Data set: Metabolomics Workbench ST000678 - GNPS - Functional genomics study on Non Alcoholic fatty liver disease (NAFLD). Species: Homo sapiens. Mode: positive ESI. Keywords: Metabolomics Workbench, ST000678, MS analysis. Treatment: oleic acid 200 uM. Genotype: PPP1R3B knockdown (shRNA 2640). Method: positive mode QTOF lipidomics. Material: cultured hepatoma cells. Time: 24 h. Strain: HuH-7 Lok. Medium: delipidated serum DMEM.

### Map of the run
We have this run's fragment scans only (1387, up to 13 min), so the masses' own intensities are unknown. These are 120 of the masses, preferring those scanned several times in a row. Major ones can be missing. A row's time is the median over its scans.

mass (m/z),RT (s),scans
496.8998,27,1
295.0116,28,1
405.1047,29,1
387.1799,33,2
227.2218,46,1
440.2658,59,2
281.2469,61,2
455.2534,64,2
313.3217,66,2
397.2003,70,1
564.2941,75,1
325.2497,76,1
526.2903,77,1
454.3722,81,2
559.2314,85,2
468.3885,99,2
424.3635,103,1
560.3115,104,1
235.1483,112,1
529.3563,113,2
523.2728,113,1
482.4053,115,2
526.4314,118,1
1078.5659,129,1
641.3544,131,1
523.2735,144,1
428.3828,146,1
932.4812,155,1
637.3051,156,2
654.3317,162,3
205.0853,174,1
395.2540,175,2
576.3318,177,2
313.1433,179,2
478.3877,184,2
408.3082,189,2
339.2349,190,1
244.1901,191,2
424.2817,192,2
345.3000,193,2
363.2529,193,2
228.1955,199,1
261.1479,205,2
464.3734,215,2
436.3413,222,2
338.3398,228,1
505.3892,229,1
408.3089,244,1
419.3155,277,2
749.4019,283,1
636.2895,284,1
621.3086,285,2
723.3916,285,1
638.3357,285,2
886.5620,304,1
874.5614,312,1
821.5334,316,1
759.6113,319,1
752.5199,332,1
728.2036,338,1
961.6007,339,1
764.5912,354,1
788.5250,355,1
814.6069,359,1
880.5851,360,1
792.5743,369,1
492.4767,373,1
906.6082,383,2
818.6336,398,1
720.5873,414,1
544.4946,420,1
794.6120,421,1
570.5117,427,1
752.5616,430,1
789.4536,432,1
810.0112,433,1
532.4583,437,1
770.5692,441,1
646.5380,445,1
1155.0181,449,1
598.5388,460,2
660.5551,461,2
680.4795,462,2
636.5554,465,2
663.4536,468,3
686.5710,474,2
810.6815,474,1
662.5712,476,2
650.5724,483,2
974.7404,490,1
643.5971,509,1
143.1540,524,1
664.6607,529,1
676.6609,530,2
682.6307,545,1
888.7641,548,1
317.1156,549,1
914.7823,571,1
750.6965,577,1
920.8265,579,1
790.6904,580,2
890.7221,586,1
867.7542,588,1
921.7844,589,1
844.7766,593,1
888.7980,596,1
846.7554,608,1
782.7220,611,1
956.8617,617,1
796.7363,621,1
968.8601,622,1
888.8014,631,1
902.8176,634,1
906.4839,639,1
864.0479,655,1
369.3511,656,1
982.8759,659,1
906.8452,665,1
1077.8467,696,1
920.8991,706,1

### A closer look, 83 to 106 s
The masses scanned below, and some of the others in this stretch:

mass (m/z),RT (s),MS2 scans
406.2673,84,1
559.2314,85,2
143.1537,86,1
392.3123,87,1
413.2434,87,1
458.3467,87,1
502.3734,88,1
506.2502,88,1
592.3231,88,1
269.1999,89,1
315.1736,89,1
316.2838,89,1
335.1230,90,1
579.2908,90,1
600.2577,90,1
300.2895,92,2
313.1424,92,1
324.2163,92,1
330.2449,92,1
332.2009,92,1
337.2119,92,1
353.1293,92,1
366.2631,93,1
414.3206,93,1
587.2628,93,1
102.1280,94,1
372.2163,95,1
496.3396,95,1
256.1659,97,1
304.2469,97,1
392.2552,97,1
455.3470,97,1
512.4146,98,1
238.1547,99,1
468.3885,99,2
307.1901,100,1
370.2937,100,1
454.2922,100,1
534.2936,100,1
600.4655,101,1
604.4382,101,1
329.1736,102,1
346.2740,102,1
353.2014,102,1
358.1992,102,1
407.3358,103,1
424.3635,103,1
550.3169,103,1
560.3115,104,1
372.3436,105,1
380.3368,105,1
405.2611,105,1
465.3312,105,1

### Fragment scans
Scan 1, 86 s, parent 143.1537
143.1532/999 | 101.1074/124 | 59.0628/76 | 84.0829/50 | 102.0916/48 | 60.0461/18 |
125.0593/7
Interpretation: C8H19N2+; most likely C8H18N2 as [M+H]+. No structure assigned.

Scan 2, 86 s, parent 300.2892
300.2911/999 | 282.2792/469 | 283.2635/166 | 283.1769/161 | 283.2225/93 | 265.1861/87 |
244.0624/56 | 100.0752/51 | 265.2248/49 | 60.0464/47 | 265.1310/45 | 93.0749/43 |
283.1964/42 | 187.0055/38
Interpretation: Composition C18H38NO2+; not identified further. Estimated probability 1.00.
Peak formulas, by exact mass: 100.0752 C5H10NO+; 282.2792 C18H36NO+ (loss of H2O); 283.2635 C18H35O2+ (loss of NH3); 300.2911 C18H38NO2+ precursor

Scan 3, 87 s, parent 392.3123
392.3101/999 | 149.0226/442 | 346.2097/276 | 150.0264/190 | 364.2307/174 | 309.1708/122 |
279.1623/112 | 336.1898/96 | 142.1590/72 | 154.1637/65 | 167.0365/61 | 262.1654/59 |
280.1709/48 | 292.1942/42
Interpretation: Tentative composition C22H43NNaO3+. Another ion of the same compound would help confirm this.

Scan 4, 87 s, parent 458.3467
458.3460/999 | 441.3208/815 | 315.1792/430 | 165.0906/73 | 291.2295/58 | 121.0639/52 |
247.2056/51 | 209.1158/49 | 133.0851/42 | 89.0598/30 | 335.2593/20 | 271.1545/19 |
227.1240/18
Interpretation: C25H48NO6+; most likely C25H44O6 as [M+NH4]+. No structure assigned. Estimated probability 0.99. Likely class: Benzene and substituted derivatives.
Candidates for C25H44O6 [M+NH4]+, with the chance of each: CCCCCCC(C)(C)c1ccc(OCCOCCOCCOCCOCCO)cc1 50%; CCCCCCCCCc1ccc(OCCOCCOCCOCCOCCO)cc1 6%; CCC(C)CCC(CC)c1ccc(OCCOCCOCCOCCOCCO)cc1 4%; CCCCCC(C)(CC)c1ccc(OCCOCCOCCOCCOCCO)cc1 4%; not listed 36%
Peak formulas, by exact mass: 121.0639 C8H9O+; 165.0906 C10H13O2+; 209.1158 C12H17O3+; 247.2056 C17H27O+; 315.1792 C16H27O6+; 441.3208 C25H45O6+ (loss of NH3); 458.3460 C25H48NO6+ precursor

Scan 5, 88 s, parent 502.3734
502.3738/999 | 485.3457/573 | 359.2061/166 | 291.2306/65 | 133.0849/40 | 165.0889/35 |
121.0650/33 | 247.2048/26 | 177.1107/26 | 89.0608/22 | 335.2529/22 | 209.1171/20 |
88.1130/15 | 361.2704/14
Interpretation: C27H52NO7+; most likely C27H48O7 as [M+NH4]+. No structure assigned. Estimated probability 0.90. Likely class: Benzene and substituted derivatives.
Candidates for C27H48O7 [M+NH4]+, with the chance of each: CCCCCCC(C)(C)c1ccc(OCCOCCOCCOCCOCCOCCO)cc1 13%; CCCCCCCCCc1ccc(OCCOCCOCCOCCOCCOCCO)cc1 12%; not listed 75%
Peak formulas, by exact mass: 121.0650 C8H9O+; 247.2048 C17H27O+; 359.2061 C18H31O7+; 485.3457 C27H49O7+ (loss of NH3); 502.3738 C27H52NO7+ precursor

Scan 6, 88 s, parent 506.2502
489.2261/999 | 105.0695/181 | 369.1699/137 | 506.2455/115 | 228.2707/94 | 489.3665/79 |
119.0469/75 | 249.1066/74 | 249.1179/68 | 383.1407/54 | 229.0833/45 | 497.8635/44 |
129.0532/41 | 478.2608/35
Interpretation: By mass alone: 105.0695 C8H9+. Candidate ion formulas, none certain: C22H40N3O8S+, score 0.19.

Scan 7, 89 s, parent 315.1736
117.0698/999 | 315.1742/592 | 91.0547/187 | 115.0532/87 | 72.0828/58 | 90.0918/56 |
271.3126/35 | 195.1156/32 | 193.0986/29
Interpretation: Tentative composition C23H23O+. Estimated probability 0.78.
Peak formulas, by exact mass: 91.0547 C7H7+; 115.0532 C9H7+; 117.0698 C9H9+; 315.1742 C23H23O+ precursor

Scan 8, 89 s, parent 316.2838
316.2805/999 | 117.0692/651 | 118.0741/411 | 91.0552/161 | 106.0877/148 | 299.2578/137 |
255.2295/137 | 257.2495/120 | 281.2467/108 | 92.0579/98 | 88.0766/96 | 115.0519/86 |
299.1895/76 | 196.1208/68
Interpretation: Tentative composition C18H38NO3+. This scan alone may not settle the call.

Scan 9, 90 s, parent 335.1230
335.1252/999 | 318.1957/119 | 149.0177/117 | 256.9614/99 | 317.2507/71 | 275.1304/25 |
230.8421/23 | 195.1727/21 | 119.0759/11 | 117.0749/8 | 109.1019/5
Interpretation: Tentative composition C19H20NaO4+. Another ion of the same compound would help confirm this.

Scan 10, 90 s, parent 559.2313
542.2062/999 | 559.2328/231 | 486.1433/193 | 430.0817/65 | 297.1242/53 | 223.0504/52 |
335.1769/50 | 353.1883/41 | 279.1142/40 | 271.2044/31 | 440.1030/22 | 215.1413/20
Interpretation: Mass differences fit NH3 to 542.2062. Candidate ion formulas, none certain: C32H32N4NaO4+, score 0.28; C34H31N4O4+, score 0.14; C28H36ClN4O6+, score 0.10.

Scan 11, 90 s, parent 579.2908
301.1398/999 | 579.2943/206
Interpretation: Composition C32H44NaO8+; not identified further. This scan alone may not settle the call. Estimated probability 0.92.
Peak formulas, by exact mass: 301.1398 C16H22NaO4+; 579.2943 C32H44NaO8+ precursor

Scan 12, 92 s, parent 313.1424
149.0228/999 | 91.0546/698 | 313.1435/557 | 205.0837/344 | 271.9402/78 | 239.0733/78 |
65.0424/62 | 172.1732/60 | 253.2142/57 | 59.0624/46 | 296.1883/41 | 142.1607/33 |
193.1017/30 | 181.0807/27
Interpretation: Tentatively Benzyl butyl phthalate, CCCCOC(=O)c1ccccc1C(=O)OCc1ccccc1 or a related isomer (C19H20O4, [M+H]+). The call may need more than this one scan. Estimated probability 0.50.
Peak formulas, by exact mass: 91.0546 C7H7+; 149.0228 C8H5O3+; 313.1435 C19H21O4+ precursor

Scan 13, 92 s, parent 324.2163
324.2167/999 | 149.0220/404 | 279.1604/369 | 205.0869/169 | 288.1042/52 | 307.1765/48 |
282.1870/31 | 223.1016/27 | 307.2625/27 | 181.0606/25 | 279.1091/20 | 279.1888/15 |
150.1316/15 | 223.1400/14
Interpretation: Composition C18H30NO4+; not identified further. This scan alone may not settle the call.

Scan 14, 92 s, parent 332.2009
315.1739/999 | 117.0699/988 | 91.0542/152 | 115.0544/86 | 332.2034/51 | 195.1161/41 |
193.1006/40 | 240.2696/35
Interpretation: Tentative composition C23H26NO+. Estimated probability 0.88.
Peak formulas, by exact mass: 91.0542 C7H7+; 115.0544 C9H7+; 117.0699 C9H9+; 195.1161 C15H15+; 315.1739 C23H23O+ (loss of NH3); 332.2034 C23H26NO+ precursor

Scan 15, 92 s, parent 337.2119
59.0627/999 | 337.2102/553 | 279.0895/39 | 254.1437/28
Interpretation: Tentative composition C18H29N2O4+.

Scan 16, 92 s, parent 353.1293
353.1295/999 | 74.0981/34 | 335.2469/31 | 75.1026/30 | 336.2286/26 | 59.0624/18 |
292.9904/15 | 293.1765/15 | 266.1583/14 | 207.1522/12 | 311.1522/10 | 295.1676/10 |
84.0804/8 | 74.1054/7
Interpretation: By mass alone: 84.0804 C5H10N+.

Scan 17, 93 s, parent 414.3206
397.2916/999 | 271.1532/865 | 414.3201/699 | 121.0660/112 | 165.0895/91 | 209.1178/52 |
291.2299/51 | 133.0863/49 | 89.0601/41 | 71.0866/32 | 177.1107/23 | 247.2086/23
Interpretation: Composition C23H44NO5+; not identified further. This scan alone may not settle the call.

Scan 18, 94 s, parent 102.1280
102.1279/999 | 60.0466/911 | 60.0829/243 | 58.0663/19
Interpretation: Tentative composition C6H16N+.

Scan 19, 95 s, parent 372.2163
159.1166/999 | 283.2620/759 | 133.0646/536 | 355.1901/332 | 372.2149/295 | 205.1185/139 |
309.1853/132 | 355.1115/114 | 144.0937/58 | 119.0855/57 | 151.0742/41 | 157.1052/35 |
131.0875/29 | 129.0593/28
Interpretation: Composition C22H30NO4+; not identified further. Estimated probability 0.93.
Peak formulas, by exact mass: 119.0855 C9H11+; 133.0646 C9H9O+; 151.0742 C9H11O2+; 159.1166 C12H15+; 309.1853 C21H25O2+ (loss of CH5NO2); 355.1901 C22H27O4+ (loss of NH3); 372.2149 C22H30NO4+ precursor

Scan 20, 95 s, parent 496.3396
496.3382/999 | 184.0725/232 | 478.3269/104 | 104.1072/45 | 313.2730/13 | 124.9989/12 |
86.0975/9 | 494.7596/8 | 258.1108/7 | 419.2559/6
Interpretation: Fragments are those of a lysophosphatidylcholine. Mass fits LPC 16:0, C24H50NO7P, as [M+H]+.
Peak formulas, by exact mass: 104.1072 C5H14NO+; 124.9989 C2H6O4P+; 184.0725 C5H15NO4P+; 313.2730 C19H37O3+; 478.3269 C24H49NO6P+ (loss of H2O); 496.3382 C24H51NO7P+ precursor

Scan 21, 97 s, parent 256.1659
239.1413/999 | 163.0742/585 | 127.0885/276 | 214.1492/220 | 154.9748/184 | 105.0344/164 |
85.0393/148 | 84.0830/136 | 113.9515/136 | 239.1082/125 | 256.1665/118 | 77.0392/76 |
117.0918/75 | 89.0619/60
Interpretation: By mass alone: 117.0918 C6H13O2+, 85.0393 C3H5N2O+, 77.0392 C6H5+.

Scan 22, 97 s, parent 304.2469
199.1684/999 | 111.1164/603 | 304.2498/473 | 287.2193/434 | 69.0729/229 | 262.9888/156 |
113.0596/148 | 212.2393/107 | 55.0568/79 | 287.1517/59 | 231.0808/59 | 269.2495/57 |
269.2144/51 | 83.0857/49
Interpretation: Mass differences fit NH3 to 287.2193. By mass alone: 111.1164 C8H15+.

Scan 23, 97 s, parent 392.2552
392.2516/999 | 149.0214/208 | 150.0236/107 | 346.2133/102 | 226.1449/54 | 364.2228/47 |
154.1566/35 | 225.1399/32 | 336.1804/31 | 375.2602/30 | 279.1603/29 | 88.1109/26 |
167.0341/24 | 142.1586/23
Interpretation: Mass differences fit C2H4 to 364.2228, C2H6O to 346.2133. By mass alone: 142.1586 C9H20N+.

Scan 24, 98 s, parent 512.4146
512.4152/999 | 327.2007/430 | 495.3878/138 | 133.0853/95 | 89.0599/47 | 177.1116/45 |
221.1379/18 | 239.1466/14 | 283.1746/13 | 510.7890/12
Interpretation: C26H58NO8+; most likely C26H54O8 as [M+NH4]+. No structure assigned. Estimated probability 0.97. Likely class: Organooxygen compounds.
Candidates for C26H54O8 [M+NH4]+, with the chance of each: Dodecylheptaglycol, CCCCCCCCCCCCOCCOCCOCCOCCOCCOCCOCCO 18%; CCCCCCCCCCC(C)OCCOCCOCCOCCOCCOCCOCCO (in silico) 7%; CCCCCCCC(CCCC)OCCOCCOCCOCCOCCOCCOCCO 6%; not listed 69%
Peak formulas, by exact mass: 89.0599 C4H9O2+; 133.0853 C6H13O3+; 177.1116 C8H17O4+; 221.1379 C10H21O5+; 327.2007 C14H31O8+; 495.3878 C26H55O8+ (loss of NH3); 512.4152 C26H58NO8+ precursor

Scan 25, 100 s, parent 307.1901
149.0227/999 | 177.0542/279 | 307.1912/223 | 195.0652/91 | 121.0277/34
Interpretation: Tentatively 2-O-(3-methylbutyl) 1-O-pentyl benzene-1,2-dicarboxylate, CCCCCOC(=O)c1ccccc1C(=O)OCCC(C)C or a related isomer (C18H26O4, [M+H]+). Estimated probability 0.51. Likely class: Benzene and substituted derivatives.
Peak formulas, by exact mass: 149.0227 C8H5O3+; 177.0542 C10H9O3+; 195.0652 C10H11O4+; 307.1912 C18H27O4+ precursor

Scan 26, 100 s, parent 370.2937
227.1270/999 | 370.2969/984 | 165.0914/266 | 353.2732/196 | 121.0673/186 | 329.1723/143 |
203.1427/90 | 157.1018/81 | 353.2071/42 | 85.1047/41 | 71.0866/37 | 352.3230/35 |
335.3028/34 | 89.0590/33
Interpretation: C21H40NO4+; most likely C21H36O4 as [M+NH4]+. No structure assigned. This scan alone may not settle the call. Estimated probability 0.80.
Candidates for C21H36O4 [M+NH4]+, with the chance of each: CCCCCCC(C)(C)c1ccc(OCCOCCOCCO)cc1 31%; not listed 69%
Peak formulas, by exact mass: 157.1018 C12H13+; 165.0914 C10H13O2+; 203.1427 C14H19O+; 227.1270 C12H19O4+; 370.2969 C21H40NO4+ precursor

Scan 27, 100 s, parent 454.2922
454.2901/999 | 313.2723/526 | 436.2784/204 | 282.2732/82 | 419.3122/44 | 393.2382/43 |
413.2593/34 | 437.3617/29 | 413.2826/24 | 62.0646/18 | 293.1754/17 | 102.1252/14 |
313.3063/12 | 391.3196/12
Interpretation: Lipid: LPE 16:0 (C21H44NO7P, [M+H]+). The spectrum gives chain length, not branching or attachment site.
Peak formulas, by exact mass: 313.2723 C19H37O3+; 393.2382 C19H38O6P+ (loss of C2H7NO); 454.2901 C21H45NO7P+ precursor

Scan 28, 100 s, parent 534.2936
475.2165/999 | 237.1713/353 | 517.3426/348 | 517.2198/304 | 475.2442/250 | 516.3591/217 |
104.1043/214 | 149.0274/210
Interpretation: Elutes with scan 20, and together they fit one molecule, C24H50NO7P, as [M+H]+ there and [M+K]+ here. So this ion is probably C24H50KNO7P+.

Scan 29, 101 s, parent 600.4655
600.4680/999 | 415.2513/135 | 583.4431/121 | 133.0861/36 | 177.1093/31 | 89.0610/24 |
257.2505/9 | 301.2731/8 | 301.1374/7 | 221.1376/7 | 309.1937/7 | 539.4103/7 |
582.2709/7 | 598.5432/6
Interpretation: Likely Polidocanol, CCCCCCCCCCCCOCCOCCOCCOCCOCCOCCOCCOCCOCCO or a close isomer (C30H62O10, [M+NH4]+). Estimated probability 0.82. Likely class: Organooxygen compounds.
Peak formulas, by exact mass: 133.0861 C6H13O3+; 221.1376 C10H21O5+; 301.2731 C18H37O3+; 415.2513 C18H39O10+; 583.4431 C30H63O10+ (loss of NH3); 600.4680 C30H66NO10+ precursor

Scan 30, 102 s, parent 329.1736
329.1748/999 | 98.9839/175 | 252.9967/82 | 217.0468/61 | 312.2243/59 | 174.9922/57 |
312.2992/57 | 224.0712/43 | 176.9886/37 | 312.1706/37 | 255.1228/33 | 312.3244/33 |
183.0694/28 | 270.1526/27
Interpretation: Elutes with scan 25, and together they fit one molecule, C18H26O4, as [M+H]+ there and [M+Na]+ here. From this scan alone: Not annotated.

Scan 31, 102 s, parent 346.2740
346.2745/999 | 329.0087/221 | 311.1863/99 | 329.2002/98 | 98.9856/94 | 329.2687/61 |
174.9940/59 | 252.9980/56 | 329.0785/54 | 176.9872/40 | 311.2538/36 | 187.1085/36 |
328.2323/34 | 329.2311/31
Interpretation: Tentative composition C22H36NO2+.

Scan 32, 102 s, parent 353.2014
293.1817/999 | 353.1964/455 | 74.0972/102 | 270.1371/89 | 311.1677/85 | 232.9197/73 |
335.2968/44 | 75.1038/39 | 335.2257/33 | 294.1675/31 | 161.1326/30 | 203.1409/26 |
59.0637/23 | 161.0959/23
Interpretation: Mass differences fit C2H4O2 to 293.1817. By mass alone: 74.0972 C4H12N+.

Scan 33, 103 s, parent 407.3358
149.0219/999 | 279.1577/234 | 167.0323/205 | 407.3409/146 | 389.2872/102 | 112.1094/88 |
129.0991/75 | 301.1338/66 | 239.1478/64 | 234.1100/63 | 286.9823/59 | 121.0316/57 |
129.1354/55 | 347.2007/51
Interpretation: Tentative composition C22H47O6+. Another ion of the same compound would help confirm this.

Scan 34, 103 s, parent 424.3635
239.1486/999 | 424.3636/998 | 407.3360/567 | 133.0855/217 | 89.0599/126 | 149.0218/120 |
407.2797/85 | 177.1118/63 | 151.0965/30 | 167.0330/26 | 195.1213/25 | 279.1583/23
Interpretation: Likely Laureth-5, CCCCCCCCCCCCOCCOCCOCCOCCOCCO or a close isomer (C22H46O6, [M+NH4]+). Estimated probability 0.78. Likely class: Organooxygen compounds.
Peak formulas, by exact mass: 239.1486 C10H23O6+; 407.3360 C22H47O6+ (loss of NH3); 424.3636 C22H50NO6+ precursor

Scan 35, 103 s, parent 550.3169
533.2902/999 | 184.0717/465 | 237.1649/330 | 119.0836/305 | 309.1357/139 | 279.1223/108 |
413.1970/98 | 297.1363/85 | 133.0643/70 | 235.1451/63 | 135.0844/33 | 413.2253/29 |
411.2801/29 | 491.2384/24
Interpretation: Mass differences fit NH3 to 533.2902. Candidate ion formulas, none certain: C28H49NNaO6S+, score 0.13.

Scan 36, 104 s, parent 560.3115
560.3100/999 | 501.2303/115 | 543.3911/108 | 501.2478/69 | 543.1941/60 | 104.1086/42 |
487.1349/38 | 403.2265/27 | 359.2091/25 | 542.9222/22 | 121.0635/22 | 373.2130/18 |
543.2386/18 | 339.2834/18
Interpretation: Tentative composition C26H52KNO7P+. This scan alone may not settle the call.

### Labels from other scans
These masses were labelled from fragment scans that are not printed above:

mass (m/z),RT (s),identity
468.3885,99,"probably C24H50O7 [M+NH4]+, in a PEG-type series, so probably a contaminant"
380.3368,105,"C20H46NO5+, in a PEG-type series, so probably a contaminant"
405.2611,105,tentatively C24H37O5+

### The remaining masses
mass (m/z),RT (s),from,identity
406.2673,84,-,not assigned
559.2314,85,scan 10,not assigned
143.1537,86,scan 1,probably C8H18N2 [M+H]+
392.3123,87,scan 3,tentatively C22H43NNaO3+
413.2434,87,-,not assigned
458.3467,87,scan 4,probably C25H44O6 [M+NH4]+
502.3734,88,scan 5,probably C27H48O7 [M+NH4]+
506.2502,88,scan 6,not assigned
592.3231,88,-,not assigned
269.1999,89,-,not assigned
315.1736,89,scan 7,tentatively C23H23O+
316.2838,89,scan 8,tentatively C18H38NO3+
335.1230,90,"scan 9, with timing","probably [M+Na]+ of the molecule that gives 313.1424 (tentatively Benzyl butyl phthalate or an isomer), usually a lab contaminant"
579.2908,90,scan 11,probably C32H44NaO8+
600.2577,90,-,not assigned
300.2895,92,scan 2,C18H38NO2+
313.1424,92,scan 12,"tentatively Benzyl butyl phthalate or an isomer, C19H20O4 [M+H]+, usually a lab contaminant"
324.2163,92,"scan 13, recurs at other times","probably C18H30NO4+ (perhaps background, or a peak's tail)"
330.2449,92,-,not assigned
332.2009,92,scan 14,tentatively C23H26NO+
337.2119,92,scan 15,tentatively C18H29N2O4+
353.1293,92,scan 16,not assigned
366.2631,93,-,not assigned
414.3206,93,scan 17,probably C23H44NO5+
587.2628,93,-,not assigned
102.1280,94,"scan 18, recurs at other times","tentatively C6H16N+ (perhaps background, or a peak's tail)"
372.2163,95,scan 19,C22H30NO4+
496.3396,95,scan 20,"LPC 16:0, C24H50NO7P [M+H]+"
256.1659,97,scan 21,not assigned
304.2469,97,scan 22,not assigned
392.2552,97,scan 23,not assigned
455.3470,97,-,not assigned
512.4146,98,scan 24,"probably C26H54O8 [M+NH4]+, in a PEG-type series, so probably a contaminant"
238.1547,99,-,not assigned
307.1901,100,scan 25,"tentatively 2-O-(3-methylbutyl) 1-O-pentyl benzene-1,2-dicarboxylate or an isomer, C18H26O4 [M+H]+, usually a lab contaminant"
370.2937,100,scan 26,probably C21H36O4 [M+NH4]+
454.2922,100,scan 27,"LPE 16:0, C21H44NO7P [M+H]+"
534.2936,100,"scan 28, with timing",probably [M+K]+ of the molecule that gives 496.3396 (LPC 16:0)
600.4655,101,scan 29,"likely Polidocanol or an isomer, C30H62O10 [M+NH4]+, usually a lab contaminant"
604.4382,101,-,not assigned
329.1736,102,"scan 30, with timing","probably [M+Na]+ of the molecule that gives 307.1901 (C18H26O4), usually a lab contaminant"
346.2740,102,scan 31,tentatively C22H36NO2+
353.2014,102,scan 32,not assigned
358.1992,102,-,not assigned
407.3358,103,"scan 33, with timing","probably [M+H]+ of the molecule that gives 424.3635 (likely Laureth-5 or an isomer), usually a lab contaminant"
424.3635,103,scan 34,"likely Laureth-5 or an isomer, C22H46O6 [M+NH4]+, usually a lab contaminant"
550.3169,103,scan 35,not assigned
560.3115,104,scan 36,tentatively C26H52KNO7P+
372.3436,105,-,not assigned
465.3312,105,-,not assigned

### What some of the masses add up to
- At 92 s, 2 masses probably come from one molecule, tentatively Benzyl butyl phthalate or an isomer (C19H20O4), usually a lab contaminant: 313.1424 [M+H]+ and 335.1230 [M+Na]+.
- At 95 s, 2 masses probably come from one molecule, LPC 16:0 (C24H50NO7P): 496.3396 [M+H]+ and 534.2936 [M+K]+.
- At 100 s, 2 masses probably come from one molecule, tentatively 2-O-(3-methylbutyl) 1-O-pentyl benzene-1,2-dicarboxylate or an isomer (C18H26O4), usually a lab contaminant: 307.1901 [M+H]+ and 329.1736 [M+Na]+.
- At 103 s, 2 masses probably come from one molecule, likely Laureth-5 or an isomer (C22H46O6), usually a lab contaminant: 424.3635 [M+NH4]+ and 407.3358 [M+H]+.